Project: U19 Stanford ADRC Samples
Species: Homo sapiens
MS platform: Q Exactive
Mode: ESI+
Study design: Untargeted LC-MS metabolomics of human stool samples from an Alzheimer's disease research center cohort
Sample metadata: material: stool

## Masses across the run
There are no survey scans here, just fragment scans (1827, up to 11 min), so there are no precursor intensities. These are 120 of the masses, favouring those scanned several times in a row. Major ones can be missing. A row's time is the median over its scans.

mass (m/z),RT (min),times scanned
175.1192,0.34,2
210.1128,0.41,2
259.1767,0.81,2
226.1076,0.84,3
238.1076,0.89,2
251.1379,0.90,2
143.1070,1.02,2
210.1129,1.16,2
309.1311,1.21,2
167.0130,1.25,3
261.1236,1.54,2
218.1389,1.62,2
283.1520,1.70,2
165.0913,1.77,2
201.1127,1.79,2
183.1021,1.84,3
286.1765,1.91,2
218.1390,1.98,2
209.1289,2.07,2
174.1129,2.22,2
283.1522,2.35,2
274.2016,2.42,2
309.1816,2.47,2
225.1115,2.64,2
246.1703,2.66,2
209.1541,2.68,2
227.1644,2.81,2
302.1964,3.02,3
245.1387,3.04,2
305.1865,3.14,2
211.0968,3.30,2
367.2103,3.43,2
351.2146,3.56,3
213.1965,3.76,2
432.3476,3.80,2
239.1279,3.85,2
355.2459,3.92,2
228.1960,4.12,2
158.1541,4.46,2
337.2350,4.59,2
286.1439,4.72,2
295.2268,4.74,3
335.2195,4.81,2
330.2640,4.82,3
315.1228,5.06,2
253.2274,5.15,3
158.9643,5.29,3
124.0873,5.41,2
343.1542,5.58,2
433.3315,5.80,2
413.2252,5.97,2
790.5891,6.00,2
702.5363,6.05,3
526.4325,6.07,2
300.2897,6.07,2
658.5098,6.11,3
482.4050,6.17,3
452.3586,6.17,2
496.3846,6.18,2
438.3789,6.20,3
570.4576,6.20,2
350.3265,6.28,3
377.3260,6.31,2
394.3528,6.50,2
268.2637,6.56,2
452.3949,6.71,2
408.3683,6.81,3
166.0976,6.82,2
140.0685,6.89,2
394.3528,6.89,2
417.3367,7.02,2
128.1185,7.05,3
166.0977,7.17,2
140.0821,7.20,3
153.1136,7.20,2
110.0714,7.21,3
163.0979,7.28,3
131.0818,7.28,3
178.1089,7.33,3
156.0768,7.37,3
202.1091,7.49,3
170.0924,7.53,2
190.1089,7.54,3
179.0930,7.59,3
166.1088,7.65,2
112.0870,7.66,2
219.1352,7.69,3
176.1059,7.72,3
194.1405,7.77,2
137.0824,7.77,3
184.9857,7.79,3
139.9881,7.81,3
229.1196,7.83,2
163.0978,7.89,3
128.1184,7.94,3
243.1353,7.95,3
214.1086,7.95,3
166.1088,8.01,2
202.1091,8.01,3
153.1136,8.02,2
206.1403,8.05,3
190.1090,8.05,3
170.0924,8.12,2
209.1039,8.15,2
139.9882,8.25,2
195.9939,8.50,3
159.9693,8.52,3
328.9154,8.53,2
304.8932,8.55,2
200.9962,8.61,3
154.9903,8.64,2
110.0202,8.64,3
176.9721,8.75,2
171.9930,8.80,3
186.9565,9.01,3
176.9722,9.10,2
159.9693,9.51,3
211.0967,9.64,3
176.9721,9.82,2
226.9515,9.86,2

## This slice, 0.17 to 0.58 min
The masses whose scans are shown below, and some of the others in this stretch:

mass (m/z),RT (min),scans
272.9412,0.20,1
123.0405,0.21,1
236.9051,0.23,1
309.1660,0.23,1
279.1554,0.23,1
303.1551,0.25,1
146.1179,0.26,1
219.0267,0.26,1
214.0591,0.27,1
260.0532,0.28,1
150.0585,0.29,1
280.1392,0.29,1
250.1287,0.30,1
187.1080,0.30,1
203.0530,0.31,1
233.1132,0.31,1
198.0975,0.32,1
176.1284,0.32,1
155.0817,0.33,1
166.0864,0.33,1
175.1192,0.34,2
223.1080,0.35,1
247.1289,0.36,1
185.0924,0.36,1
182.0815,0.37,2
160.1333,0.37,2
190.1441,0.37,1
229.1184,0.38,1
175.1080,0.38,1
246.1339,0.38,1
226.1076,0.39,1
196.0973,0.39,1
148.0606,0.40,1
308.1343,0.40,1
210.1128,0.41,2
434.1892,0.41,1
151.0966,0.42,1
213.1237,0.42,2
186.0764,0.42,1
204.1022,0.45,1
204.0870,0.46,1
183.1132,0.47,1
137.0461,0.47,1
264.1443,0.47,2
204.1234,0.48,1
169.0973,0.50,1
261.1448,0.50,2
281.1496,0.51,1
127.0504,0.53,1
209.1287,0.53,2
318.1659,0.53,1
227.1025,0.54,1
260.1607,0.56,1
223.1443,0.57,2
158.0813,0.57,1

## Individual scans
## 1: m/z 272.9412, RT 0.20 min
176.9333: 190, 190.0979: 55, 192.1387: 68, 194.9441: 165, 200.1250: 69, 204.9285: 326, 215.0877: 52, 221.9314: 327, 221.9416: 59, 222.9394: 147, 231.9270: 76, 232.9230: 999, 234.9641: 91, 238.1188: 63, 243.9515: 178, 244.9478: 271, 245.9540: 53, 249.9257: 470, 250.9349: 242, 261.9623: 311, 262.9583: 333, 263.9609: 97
Likely inorganic or metal-containing ion. Confidence 0.80.

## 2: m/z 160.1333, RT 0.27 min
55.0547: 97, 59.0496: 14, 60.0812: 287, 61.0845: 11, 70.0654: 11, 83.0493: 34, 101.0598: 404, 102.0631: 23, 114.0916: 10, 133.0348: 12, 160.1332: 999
Ion formula C8H18NO2+; adduct and structure open. Confidence 1.00.
Annotated peaks: 160.1332 C8H18NO2+ (precursor) | 101.0598 C5H9O2+ (loss of C3H9N) | 83.0493 C5H7O+ | 60.0812 C3H10N+ | 55.0547 C4H7+

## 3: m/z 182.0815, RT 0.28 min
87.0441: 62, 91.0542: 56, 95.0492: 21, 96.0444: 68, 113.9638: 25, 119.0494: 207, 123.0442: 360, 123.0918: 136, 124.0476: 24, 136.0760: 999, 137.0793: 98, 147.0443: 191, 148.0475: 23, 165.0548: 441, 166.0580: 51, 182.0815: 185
Neutral formula C9H11NO3 ([M+H]+); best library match Tyrosine, SMILES NC(Cc1ccc(O)cc1)C(=O)O. Compound class: Organic acids and derivatives / Carboxylic acids and derivatives.
Annotated peaks: 182.0815 C9H12NO3+ (precursor) | 165.0548 C9H9O3+ (loss of NH3) | 147.0443 C9H7O2+ (loss of H2O + NH3) | 136.0760 C8H10NO+ (loss of CH2O2) | 123.0442 C7H7O2+ (loss of C2H5NO) | 119.0494 C8H7O+ (loss of CH5NO2) | 95.0492 C6H7O+ (loss of C3H5NO2) | 91.0542 C7H7+ (loss of C2H5NO3)

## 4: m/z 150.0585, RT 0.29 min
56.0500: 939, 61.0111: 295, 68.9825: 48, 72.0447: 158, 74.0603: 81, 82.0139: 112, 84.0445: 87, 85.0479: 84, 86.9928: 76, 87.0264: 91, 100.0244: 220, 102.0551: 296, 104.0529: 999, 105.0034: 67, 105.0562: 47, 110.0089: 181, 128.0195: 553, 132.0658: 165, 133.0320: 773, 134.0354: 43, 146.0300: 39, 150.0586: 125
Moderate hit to Methionine, O=C(O)C(N)CCSC; C5H11NO2S as [M+H]+. The formula is firmer than the structure.
Annotated peaks: 150.0586 C5H12NO2S+ (precursor) | 133.0320 C5H9O2S+ (loss of NH3) | 104.0529 C4H10NS+ (loss of CH2O2) | 102.0551 C4H8NO2+ (loss of CH4S) | 87.0264 C4H7S+ (loss of CH5NO2) | 84.0445 C4H6NO+ | 74.0603 C3H8NO+ (loss of C2H4OS) | 61.0111 C2H5S+ (loss of C3H7NO2) | 56.0500 C3H6N+ (loss of C2H6O2S)

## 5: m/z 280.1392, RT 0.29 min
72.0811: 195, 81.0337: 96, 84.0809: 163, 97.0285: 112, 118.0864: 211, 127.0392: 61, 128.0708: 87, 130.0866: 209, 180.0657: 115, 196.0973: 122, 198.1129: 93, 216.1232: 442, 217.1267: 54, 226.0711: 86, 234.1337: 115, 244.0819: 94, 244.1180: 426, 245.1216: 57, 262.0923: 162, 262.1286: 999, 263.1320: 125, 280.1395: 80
Ion C11H22NO7+, likely [M+H]+ of C11H21NO7; structure open. Confidence 0.98. Likely class: Carboxylic acids and derivatives.
Annotated peaks: 280.1395 C11H22NO7+ (precursor) | 262.1286 C11H20NO6+ (loss of H2O) | 244.1180 C11H18NO5+ (loss of 2 H2O) | 234.1337 C10H20NO5+ (loss of CH2O2) | 216.1232 C10H18NO4+ (loss of CH2O2 + H2O) | 198.1129 C10H16NO3+ | 196.0973 C10H14NO3+ | 180.0657 C9H10NO3+ | 130.0866 C6H12NO2+ | 128.0708 C6H10NO2+ | 127.0392 C6H7O3+ | 118.0864 C5H12NO2+ | 97.0285 C5H5O2+ | 84.0809 C5H10N+ | 81.0337 C5H5O+ | 72.0811 C4H10N+
Candidates for C11H21NO7 [M+H]+, with the chance of each: N-(1-Deoxy-1-fructosyl)valine, CC(C)C(NCC1(O)OC(CO)C(O)C1O)C(=O)O, p=0.15 | CC(C)C(NCC(=O)C(O)C(O)C(O)CO)C(=O)O, p=0.08 | N-(1-deoxy-fructopyranos-1-yl)-valine betaine, CC(C)C(NCC1(O)OCC(O)C(O)C1O)C(=O)O, p=0.07 | something else, p=0.70

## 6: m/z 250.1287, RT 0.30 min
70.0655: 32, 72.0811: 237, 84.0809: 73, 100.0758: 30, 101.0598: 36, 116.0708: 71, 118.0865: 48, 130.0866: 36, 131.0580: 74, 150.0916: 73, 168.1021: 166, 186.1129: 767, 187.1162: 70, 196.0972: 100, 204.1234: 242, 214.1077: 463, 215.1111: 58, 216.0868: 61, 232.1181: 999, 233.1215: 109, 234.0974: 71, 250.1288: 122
Ion C10H20NO6+, likely [M+H]+ of C10H19NO6; structure open. Confidence 0.99. Likely class: Carboxylic acids and derivatives.
Annotated peaks: 250.1288 C10H20NO6+ (precursor) | 234.0974 C9H16NO6+ (loss of CH4) | 232.1181 C10H18NO5+ (loss of H2O) | 216.0868 C9H14NO5+ | 214.1077 C10H16NO4+ (loss of 2 H2O) | 204.1234 C9H18NO4+ (loss of CH2O2) | 196.0972 C10H14NO3+ (loss of 3 H2O) | 186.1129 C9H16NO3+ (loss of CH2O2 + H2O) | 168.1021 C9H14NO2+ | 150.0916 C9H12NO+ | 118.0865 C5H12NO2+ | 116.0708 C5H10NO2+ | 84.0809 C5H10N+ | 72.0811 C4H10N+
Candidates for C10H19NO6 [M+H]+, with the chance of each: CC(C)C(NCC1(O)OCC(O)C1O)C(=O)O (in silico), p=0.14 | CC(C)C(NCC(=O)C(O)C(O)CO)C(=O)O, p=0.13 | O=C(O)CCCCNCC1(O)OCC(O)C1O, p=0.04 | something else, p=0.69

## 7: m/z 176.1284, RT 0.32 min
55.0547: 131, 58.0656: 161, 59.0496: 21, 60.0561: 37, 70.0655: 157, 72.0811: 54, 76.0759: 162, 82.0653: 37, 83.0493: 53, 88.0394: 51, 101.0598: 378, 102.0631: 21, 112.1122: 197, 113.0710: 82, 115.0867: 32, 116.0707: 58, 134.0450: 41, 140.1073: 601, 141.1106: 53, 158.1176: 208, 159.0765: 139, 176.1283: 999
Ion C8H18NO3+, likely [M+H]+ of C8H17NO3; structure open. Confidence 0.98.
Annotated peaks: 176.1283 C8H18NO3+ (precursor) | 158.1176 C8H16NO2+ (loss of H2O) | 140.1073 C8H14NO+ (loss of 2 H2O) | 116.0707 C5H10NO2+ (loss of C3H8O) | 112.1122 C7H14N+ (loss of CH2O2 + H2O) | 101.0598 C5H9O2+ (loss of C3H9NO) | 88.0394 C3H6NO2+ (loss of C5H12O) | 83.0493 C5H7O+ | 82.0653 C5H8N+ | 76.0759 C3H10NO+ | 72.0811 C4H10N+ | 70.0655 C4H8N+ | 58.0656 C3H8N+ | 55.0547 C4H7+
Candidates for C8H17NO3 [M+H]+, with the chance of each: 5-(2-hydroxypropylamino)pentanoic acid, CC(O)CNCCCCC(=O)O, p=0.33 | 5-(1-hydroxypropan-2-ylamino)pentanoic acid, CC(CO)NCCCCC(=O)O, p=0.06 | something else, p=0.61

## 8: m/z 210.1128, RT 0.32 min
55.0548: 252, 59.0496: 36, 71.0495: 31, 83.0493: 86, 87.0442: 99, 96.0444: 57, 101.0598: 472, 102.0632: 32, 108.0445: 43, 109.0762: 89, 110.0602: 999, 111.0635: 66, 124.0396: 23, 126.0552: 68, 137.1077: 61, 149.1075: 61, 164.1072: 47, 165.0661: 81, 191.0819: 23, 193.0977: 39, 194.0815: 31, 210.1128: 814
Ion formula C11H16NO3+; adduct and structure open. Confidence 0.99.
Annotated peaks: 210.1128 C11H16NO3+ (precursor) | 164.1072 C10H14NO+ (loss of CH2O2) | 126.0552 C6H8NO2+ (loss of C5H8O) | 110.0602 C6H8NO+ | 108.0445 C6H6NO+ | 101.0598 C5H9O2+ | 96.0444 C5H6NO+ | 87.0442 C4H7O2+ | 83.0493 C5H7O+ | 55.0548 C4H7+

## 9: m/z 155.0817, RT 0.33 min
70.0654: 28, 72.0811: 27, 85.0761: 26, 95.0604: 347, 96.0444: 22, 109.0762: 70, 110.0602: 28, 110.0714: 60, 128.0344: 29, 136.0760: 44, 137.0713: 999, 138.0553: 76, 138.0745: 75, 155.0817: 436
Ion formula C7H11N2O2+; adduct and structure open. Confidence 1.00.
Annotated peaks: 155.0817 C7H11N2O2+ (precursor) | 138.0553 C7H8NO2+ (loss of NH3) | 137.0713 C7H9N2O+ (loss of H2O) | 109.0762 C6H9N2+ (loss of CH2O2) | 95.0604 C5H7N2+ (loss of C2H4O2)

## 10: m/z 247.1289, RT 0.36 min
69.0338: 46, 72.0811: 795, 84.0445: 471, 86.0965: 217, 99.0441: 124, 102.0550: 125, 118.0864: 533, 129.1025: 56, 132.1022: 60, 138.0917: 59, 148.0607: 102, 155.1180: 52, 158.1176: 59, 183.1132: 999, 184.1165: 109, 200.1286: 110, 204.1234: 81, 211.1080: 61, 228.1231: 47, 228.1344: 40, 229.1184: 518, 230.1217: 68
Ion C10H19N2O5+, likely [M+H]+ of C10H18N2O5; structure open. Confidence 1.00.
Annotated peaks: 229.1184 C10H17N2O4+ (loss of H2O) | 211.1080 C10H15N2O3+ (loss of 2 H2O) | 204.1234 C9H18NO4+ (loss of HNCO) | 183.1132 C9H15N2O2+ (loss of CH2O2 + H2O) | 158.1176 C8H16NO2+ (loss of C2H3NO3) | 155.1180 C8H15N2O+ (loss of C2H4O4) | 148.0607 C5H10NO4+ (loss of C5H9NO) | 138.0917 C8H12NO+ | 132.1022 C6H14NO2+ | 129.1025 C6H13N2O+ | 118.0864 C5H12NO2+ | 102.0550 C4H8NO2+ | 99.0441 C5H7O2+ | 86.0965 C5H12N+ | 84.0445 C4H6NO+ | 72.0811 C4H10N+ | 69.0338 C4H5O+
Candidates for C10H18N2O5 [M+H]+, with the chance of each: H-glu-val-oh, CC(C)C(NC(=O)C(N)CCC(=O)O)C(=O)O, p=0.49 | gamma-glutamylvaline, CC(C)C(NC(=O)CCC(N)C(=O)O)C(=O)O, p=0.09 | something else, p=0.42

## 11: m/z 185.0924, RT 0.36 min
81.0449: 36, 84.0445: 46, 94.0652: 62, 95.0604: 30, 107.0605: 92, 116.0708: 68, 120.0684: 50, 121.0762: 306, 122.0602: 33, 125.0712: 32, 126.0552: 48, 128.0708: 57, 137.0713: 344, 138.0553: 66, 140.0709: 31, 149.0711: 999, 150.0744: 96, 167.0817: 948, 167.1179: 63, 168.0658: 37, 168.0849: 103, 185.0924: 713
Ion C8H13N2O3+, likely [M+H]+ of C8H12N2O3; structure open. Confidence 0.82.
Annotated peaks: 185.0924 C8H13N2O3+ (precursor) | 167.0817 C8H11N2O2+ (loss of H2O) | 149.0711 C8H9N2O+ (loss of 2 H2O) | 138.0553 C7H8NO2+ (loss of CH5NO) | 137.0713 C7H9N2O+ (loss of CH4O2) | 128.0708 C6H10NO2+ (loss of C2H3NO) | 126.0552 C6H8NO2+ (loss of C2H5NO) | 121.0762 C7H9N2+ (loss of CH2O2 + H2O) | 116.0708 C5H10NO2+ (loss of C3H3NO) | 107.0605 C6H7N2+ (loss of C2H6O3) | 94.0652 C6H8N+ (loss of C2H5NO3) | 84.0445 C4H6NO+

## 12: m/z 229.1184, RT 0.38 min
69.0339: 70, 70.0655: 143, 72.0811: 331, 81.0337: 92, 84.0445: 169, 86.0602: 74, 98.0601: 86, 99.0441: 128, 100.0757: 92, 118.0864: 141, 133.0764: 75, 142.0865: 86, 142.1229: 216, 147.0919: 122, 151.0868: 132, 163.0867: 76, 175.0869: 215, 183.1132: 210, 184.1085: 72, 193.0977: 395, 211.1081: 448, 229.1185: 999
Ion formula C10H17N2O4+; adduct and structure open. Confidence 0.97.
Annotated peaks: 229.1185 C10H17N2O4+ (precursor) | 211.1081 C10H15N2O3+ (loss of H2O) | 193.0977 C10H13N2O2+ (loss of 2 H2O) | 183.1132 C9H15N2O2+ (loss of CH2O2) | 175.0869 C10H11N2O+ (loss of 3 H2O) | 163.0867 C9H11N2O+ | 151.0868 C8H11N2O+ (loss of C2H6O3) | 147.0919 C9H11N2+ | 142.1229 C8H16NO+ (loss of C2HNO3) | 142.0865 C7H12NO2+ (loss of C3H5NO2) | 133.0764 C8H9N2+ | 118.0864 C5H12NO2+ | 100.0757 C5H10NO+ | 99.0441 C5H7O2+ | 98.0601 C5H8NO+ | 86.0602 C4H8NO+ | 84.0445 C4H6NO+ | 81.0337 C5H5O+ | 72.0811 C4H10N+ | 70.0655 C4H8N+ | 69.0339 C4H5O+

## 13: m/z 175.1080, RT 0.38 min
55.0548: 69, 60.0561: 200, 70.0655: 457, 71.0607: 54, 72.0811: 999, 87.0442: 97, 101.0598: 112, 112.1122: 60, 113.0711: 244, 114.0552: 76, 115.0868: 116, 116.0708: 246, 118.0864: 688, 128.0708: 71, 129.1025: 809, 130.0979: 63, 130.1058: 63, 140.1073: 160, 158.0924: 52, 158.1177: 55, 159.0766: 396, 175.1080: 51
Level 3: C7H14N2O3 | [M+H]+ | Gly-Val or isomer | CC(C)C(NC(=O)CN)C(=O)O.
Annotated peaks: 175.1080 C7H15N2O3+ (precursor) | 159.0766 C6H11N2O3+ (loss of CH4) | 129.1025 C6H13N2O+ (loss of CH2O2) | 128.0708 C6H10NO2+ (loss of CH5NO) | 118.0864 C5H12NO2+ (loss of C2H3NO) | 116.0708 C5H10NO2+ (loss of C2H5NO) | 115.0868 C5H11N2O+ (loss of C2H4O2) | 114.0552 C5H8NO2+ (loss of C2H7NO) | 113.0711 C5H9N2O+ (loss of C2H6O2) | 87.0442 C4H7O2+ (loss of C3H8N2O) | 72.0811 C4H10N+ | 70.0655 C4H8N+ | 55.0548 C4H7+

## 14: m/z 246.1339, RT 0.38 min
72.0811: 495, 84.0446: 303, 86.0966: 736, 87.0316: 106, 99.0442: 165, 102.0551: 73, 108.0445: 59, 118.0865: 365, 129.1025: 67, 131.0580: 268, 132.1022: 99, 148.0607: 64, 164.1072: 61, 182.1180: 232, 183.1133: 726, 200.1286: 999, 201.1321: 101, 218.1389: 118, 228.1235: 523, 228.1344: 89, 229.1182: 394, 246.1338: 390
Ion formula C11H20NO5+; adduct and structure open. Confidence 0.95.
Annotated peaks: 246.1338 C11H20NO5+ (precursor) | 228.1235 C11H18NO4+ (loss of H2O) | 218.1389 C10H20NO4+ (loss of CO) | 200.1286 C10H18NO3+ (loss of CH2O2) | 182.1180 C10H16NO2+ (loss of CH2O2 + H2O) | 164.1072 C10H14NO+ | 148.0607 C5H10NO4+ (loss of C6H10O) | 132.1022 C6H14NO2+ | 118.0865 C5H12NO2+ | 108.0445 C6H6NO+ | 102.0551 C4H8NO2+ | 99.0442 C5H7O2+ | 86.0966 C5H12N+ | 84.0446 C4H6NO+ | 72.0811 C4H10N+

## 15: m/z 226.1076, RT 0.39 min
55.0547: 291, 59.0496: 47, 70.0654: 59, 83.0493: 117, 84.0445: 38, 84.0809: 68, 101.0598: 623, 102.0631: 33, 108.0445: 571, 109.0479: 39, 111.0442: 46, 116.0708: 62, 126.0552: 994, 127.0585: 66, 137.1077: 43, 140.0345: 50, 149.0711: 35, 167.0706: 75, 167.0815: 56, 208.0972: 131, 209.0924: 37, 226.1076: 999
Ion formula C11H16NO4+; adduct and structure open. Confidence 1.00.
Annotated peaks: 226.1076 C11H16NO4+ (precursor) | 208.0972 C11H14NO3+ (loss of H2O) | 167.0706 C9H11O3+ (loss of C2H5NO) | 140.0345 C6H6NO3+ (loss of C5H10O) | 126.0552 C6H8NO2+ | 116.0708 C5H10NO2+ | 111.0442 C6H7O2+ | 108.0445 C6H6NO+ | 101.0598 C5H9O2+ | 84.0809 C5H10N+ | 83.0493 C5H7O+ | 70.0654 C4H8N+ | 59.0496 C3H7O+ | 55.0547 C4H7+

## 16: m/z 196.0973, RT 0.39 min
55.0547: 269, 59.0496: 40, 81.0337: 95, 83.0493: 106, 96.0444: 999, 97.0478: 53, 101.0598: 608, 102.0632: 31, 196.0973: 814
Ion formula C10H14NO3+; adduct and structure open. Confidence 0.99.
Annotated peaks: 196.0973 C10H14NO3+ (precursor) | 101.0598 C5H9O2+ (loss of C5H5NO) | 96.0444 C5H6NO+ | 83.0493 C5H7O+ | 81.0337 C5H5O+ | 55.0547 C4H7+
Candidates for C10H13NO3 [M+H]+, with the chance of each: 5-(4-oxo-1-pyridinyl)pentanoic acid, O=C(O)CCCCn1ccc(=O)cc1, p=0.14 | O=C([O-])CCCC[n+]1cccc(O)c1 (in silico), p=0.03 | something else, p=0.83

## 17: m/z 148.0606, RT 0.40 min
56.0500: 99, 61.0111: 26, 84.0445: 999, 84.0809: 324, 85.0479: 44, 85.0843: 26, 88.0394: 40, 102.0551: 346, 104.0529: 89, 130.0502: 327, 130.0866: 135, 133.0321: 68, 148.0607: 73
Ion formula C5H10NO4+; adduct and structure open. Confidence 1.00. Likely class: Carboxylic acids and derivatives. May be an in-source fragment.
Annotated peaks: 148.0607 C5H10NO4+ (precursor) | 130.0502 C5H8NO3+ (loss of H2O) | 102.0551 C4H8NO2+ (loss of CH2O2) | 84.0445 C4H6NO+ (loss of CH2O2 + H2O) | 56.0500 C3H6N+ (loss of C2H4O4)

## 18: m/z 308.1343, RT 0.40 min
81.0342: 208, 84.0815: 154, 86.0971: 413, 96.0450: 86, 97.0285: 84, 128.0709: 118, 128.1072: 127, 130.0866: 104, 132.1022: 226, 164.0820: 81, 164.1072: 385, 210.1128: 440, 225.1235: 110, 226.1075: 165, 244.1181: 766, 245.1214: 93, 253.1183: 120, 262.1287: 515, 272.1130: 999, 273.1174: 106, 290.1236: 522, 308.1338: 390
Ion C12H22NO8+, likely [M+H]+ of C12H21NO8; structure open. Confidence 0.98.
Annotated peaks: 308.1338 C12H22NO8+ (precursor) | 290.1236 C12H20NO7+ (loss of H2O) | 272.1130 C12H18NO6+ (loss of 2 H2O) | 262.1287 C11H20NO6+ (loss of CH2O2) | 244.1181 C11H18NO5+ (loss of CH2O2 + H2O) | 226.1075 C11H16NO4+ | 210.1128 C11H16NO3+ | 164.1072 C10H14NO+ | 132.1022 C6H14NO2+ | 130.0866 C6H12NO2+ | 128.1072 C7H14NO+ | 128.0709 C6H10NO2+ | 97.0285 C5H5O2+ | 96.0450 C5H6NO+ | 86.0971 C5H12N+ | 84.0815 C5H10N+ | 81.0342 C5H5O+
Candidates for C12H21NO8 [M+H]+, with the chance of each: CC(C)CC(NC(=O)C1OC(O)C(O)C(O)C1O)C(=O)O (in silico), p=0.14 | CCC(C)C(NC(=O)C1OC(O)C(O)C(O)C1O)C(=O)O (in silico), p=0.03 | something else, p=0.83

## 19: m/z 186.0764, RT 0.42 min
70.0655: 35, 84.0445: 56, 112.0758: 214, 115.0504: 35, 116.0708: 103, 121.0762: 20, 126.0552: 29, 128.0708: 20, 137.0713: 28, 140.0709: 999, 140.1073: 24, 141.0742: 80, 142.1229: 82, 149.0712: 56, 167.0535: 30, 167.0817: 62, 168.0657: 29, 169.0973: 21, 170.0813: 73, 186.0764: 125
Ion formula C8H12NO4+; adduct and structure open. Confidence 1.00.
Annotated peaks: 186.0764 C8H12NO4+ (precursor) | 140.0709 C7H10NO2+ (loss of CH2O2) | 116.0708 C5H10NO2+ (loss of C3H2O2) | 112.0758 C6H10NO+ (loss of C2H2O3) | 84.0445 C4H6NO+
Candidates for C8H11NO4 [M+H]+, with the chance of each: 1-(2-oxopropanoyl)pyrrolidine-2-carboxylic acid, CC(=O)C(=O)N1CCCC1C(=O)O, p=0.23 | something else, p=0.77

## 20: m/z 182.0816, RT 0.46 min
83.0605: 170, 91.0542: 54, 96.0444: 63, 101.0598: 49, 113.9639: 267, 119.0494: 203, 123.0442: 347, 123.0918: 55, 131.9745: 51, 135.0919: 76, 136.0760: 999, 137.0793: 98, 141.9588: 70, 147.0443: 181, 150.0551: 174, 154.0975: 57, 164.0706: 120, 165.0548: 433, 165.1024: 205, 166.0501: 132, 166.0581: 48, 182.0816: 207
C9H11NO3, [M+H]+: Tyrosine or an isomer (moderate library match). NC(Cc1ccc(O)cc1)C(=O)O. (Organic acids and derivatives > Carboxylic acids and derivatives).
Annotated peaks: 182.0816 C9H12NO3+ (precursor) | 165.0548 C9H9O3+ (loss of NH3) | 147.0443 C9H7O2+ (loss of H2O + NH3) | 136.0760 C8H10NO+ (loss of CH2O2) | 123.0442 C7H7O2+ (loss of C2H5NO) | 119.0494 C8H7O+ (loss of CH5NO2) | 91.0542 C7H7+ (loss of C2H5NO3)

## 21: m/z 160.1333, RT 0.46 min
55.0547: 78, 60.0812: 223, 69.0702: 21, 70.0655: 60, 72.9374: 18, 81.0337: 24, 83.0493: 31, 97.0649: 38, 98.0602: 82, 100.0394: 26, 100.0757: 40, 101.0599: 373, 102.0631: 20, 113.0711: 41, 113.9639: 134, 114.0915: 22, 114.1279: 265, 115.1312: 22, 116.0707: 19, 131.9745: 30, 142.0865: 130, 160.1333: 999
Ion formula C8H18NO2+; adduct and structure open. Confidence 1.00. Likely class: Carboxylic acids and derivatives.
Annotated peaks: 160.1333 C8H18NO2+ (precursor) | 116.0707 C5H10NO2+ (loss of C3H8) | 114.1279 C7H16N+ (loss of CH2O2) | 114.0915 C6H12NO+ (loss of C2H6O) | 101.0599 C5H9O2+ (loss of C3H9N) | 100.0757 C5H10NO+ (loss of C3H8O) | 98.0602 C5H8NO+ | 97.0649 C6H9O+ | 83.0493 C5H7O+ | 81.0337 C5H5O+ | 70.0655 C4H8N+ (loss of C4H10O2) | 69.0702 C5H9+ (loss of C3H9NO2) | 60.0812 C3H10N+ | 55.0547 C4H7+

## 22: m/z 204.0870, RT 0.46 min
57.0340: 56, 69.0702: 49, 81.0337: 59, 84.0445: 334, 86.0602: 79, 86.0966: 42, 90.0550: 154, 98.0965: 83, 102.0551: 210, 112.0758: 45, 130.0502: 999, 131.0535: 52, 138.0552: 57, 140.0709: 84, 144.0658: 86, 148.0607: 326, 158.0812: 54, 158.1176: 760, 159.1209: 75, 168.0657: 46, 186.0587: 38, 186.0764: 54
[M+H]+ of C8H13NO5; a weak lead is 2-(propanoylamino)pentanedioic acid, CCC(=O)NC(CCC(=O)O)C(=O)O or something close to it. Confidence 0.59. Likely class: Carboxylic acids and derivatives.
Annotated peaks: 186.0764 C8H12NO4+ (loss of H2O) | 168.0657 C8H10NO3+ (loss of 2 H2O) | 158.0812 C7H12NO3+ (loss of CH2O2) | 148.0607 C5H10NO4+ (loss of C3H4O) | 144.0658 C6H10NO3+ (loss of C2H4O2) | 140.0709 C7H10NO2+ (loss of CH2O2 + H2O) | 138.0552 C7H8NO2+ | 130.0502 C5H8NO3+ (loss of C3H6O2) | 112.0758 C6H10NO+ (loss of C2H4O4) | 102.0551 C4H8NO2+ | 98.0965 C6H12N+ | 90.0550 C3H8NO2+ | 86.0966 C5H12N+ | 86.0602 C4H8NO+ | 84.0445 C4H6NO+ | 81.0337 C5H5O+ | 69.0702 C5H9+ | 57.0340 C3H5O+
Candidates for C8H13NO5 [M+H]+, with the chance of each: 2-(propanoylamino)pentanedioic acid, CCC(=O)NC(CCC(=O)O)C(=O)O, p=0.42 | something else, p=0.58

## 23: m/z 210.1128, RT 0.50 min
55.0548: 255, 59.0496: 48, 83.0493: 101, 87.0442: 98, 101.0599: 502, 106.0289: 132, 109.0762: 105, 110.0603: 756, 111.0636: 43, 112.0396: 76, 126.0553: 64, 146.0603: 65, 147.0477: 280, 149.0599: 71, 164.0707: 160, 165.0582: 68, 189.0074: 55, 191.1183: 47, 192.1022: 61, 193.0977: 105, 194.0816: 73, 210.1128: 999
Ion formula C11H16NO3+; adduct and structure open. Confidence 0.97.
Annotated peaks: 210.1128 C11H16NO3+ (precursor) | 194.0816 C10H12NO3+ (loss of CH4) | 192.1022 C11H14NO2+ (loss of H2O) | 164.0707 C9H10NO2+ (loss of C2H6O) | 149.0599 C9H9O2+ (loss of C2H7NO) | 146.0603 C9H8NO+ | 126.0553 C6H8NO2+ (loss of C5H8O) | 112.0396 C5H6NO2+ (loss of C6H10O) | 110.0603 C6H8NO+ | 106.0289 C6H4NO+ | 101.0599 C5H9O2+ | 87.0442 C4H7O2+ | 83.0493 C5H7O+ | 59.0496 C3H7O+ | 55.0548 C4H7+

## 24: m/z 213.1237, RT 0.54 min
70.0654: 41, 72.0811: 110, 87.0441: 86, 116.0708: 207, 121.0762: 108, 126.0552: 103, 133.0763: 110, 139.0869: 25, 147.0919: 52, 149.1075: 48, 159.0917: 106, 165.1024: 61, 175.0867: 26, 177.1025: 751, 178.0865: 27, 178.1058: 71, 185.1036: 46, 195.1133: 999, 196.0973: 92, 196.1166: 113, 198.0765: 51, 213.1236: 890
Ion C10H17N2O3+, likely [M+H]+ of C10H16N2O3; structure open. Confidence 0.99.
Annotated peaks: 213.1236 C10H17N2O3+ (precursor) | 196.0973 C10H14NO3+ (loss of NH3) | 195.1133 C10H15N2O2+ (loss of H2O) | 177.1025 C10H13N2O+ (loss of 2 H2O) | 165.1024 C9H13N2O+ (loss of CH4O2) | 159.0917 C10H11N2+ (loss of 3 H2O) | 149.1075 C9H13N2+ (loss of CH2O2 + H2O) | 147.0919 C9H11N2+ | 133.0763 C8H9N2+ | 126.0552 C6H8NO2+ (loss of C4H9NO) | 121.0762 C7H9N2+ (loss of C3H8O3) | 116.0708 C5H10NO2+ (loss of C5H7NO) | 87.0441 C4H7O2+ | 72.0811 C4H10N+ | 70.0654 C4H8N+
Candidates for C10H16N2O3 [M+H]+, with the chance of each: OCCc1cnc(CCO)c(CCO)n1 (in silico), p=0.16 | something else, p=0.84

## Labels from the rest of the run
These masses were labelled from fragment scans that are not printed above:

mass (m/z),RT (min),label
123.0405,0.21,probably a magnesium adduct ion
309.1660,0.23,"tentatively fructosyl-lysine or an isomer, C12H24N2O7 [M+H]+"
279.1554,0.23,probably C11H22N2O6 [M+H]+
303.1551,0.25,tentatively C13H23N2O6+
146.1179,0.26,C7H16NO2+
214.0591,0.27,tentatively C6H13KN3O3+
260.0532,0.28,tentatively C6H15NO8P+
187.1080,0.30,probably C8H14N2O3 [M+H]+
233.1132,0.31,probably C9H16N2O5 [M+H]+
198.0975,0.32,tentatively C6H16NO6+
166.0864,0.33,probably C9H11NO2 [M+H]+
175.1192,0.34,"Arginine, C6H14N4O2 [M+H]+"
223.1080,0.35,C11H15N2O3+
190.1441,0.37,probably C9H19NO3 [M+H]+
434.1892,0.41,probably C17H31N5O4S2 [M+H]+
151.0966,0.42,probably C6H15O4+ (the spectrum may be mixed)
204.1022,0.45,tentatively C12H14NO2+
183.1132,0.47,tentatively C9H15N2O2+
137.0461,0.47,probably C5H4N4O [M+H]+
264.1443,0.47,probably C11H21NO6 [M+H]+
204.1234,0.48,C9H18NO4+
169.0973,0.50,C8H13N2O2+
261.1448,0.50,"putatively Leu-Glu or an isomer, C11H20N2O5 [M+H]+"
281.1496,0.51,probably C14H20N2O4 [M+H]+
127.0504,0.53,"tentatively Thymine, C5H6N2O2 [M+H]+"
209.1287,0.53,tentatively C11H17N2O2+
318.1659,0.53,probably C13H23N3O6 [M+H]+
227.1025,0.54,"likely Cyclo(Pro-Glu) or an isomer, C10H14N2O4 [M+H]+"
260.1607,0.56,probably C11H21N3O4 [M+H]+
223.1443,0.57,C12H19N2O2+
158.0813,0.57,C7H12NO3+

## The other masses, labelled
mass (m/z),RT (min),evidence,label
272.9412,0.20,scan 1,probably an inorganic or metal-containing ion
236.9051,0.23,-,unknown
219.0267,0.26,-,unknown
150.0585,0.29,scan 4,"tentatively Methionine or an isomer, C5H11NO2S [M+H]+"
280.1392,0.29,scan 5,probably C11H21NO7 [M+H]+
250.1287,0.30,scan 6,probably C10H19NO6 [M+H]+
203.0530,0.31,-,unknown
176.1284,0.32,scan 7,probably C8H17NO3 [M+H]+
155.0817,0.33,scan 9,C7H11N2O2+
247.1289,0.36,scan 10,probably C10H18N2O5 [M+H]+
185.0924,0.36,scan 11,probably C8H12N2O3 [M+H]+
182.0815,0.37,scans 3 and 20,"putatively Tyrosine, C9H11NO3 [M+H]+"
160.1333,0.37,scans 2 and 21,C8H18NO2+
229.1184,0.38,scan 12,C10H17N2O4+
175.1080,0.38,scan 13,"tentatively Gly-Val or an isomer, C7H14N2O3 [M+H]+"
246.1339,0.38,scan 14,C11H20NO5+
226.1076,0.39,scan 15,C11H16NO4+
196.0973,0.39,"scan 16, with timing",probably [M+H-NH3]+ of the molecule that gives 213.1237 (C10H16N2O3)
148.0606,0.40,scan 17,C5H10NO4+
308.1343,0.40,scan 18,probably C12H21NO8 [M+H]+
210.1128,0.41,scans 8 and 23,C11H16NO3+
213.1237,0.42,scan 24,probably C10H16N2O3 [M+H]+
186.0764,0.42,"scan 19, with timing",probably [M+H-H2O]+ of the molecule that gives 204.0870 (tentatively 2-(propanoylamino)pentanedioic acid or an isomer)
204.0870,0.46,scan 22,"tentatively 2-(propanoylamino)pentanedioic acid or an isomer, C8H13NO5 [M+H]+"

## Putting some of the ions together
- At 0.42 min, 2 masses probably come from one molecule, C10H16N2O3: 213.1237 [M+H]+ and 196.0973 [M+H-NH3]+.
- At 0.46 min, 2 masses probably come from one molecule, tentatively 2-(propanoylamino)pentanedioic acid or an isomer (C8H13NO5): 204.0870 [M+H]+ and 186.0764 [M+H-H2O]+.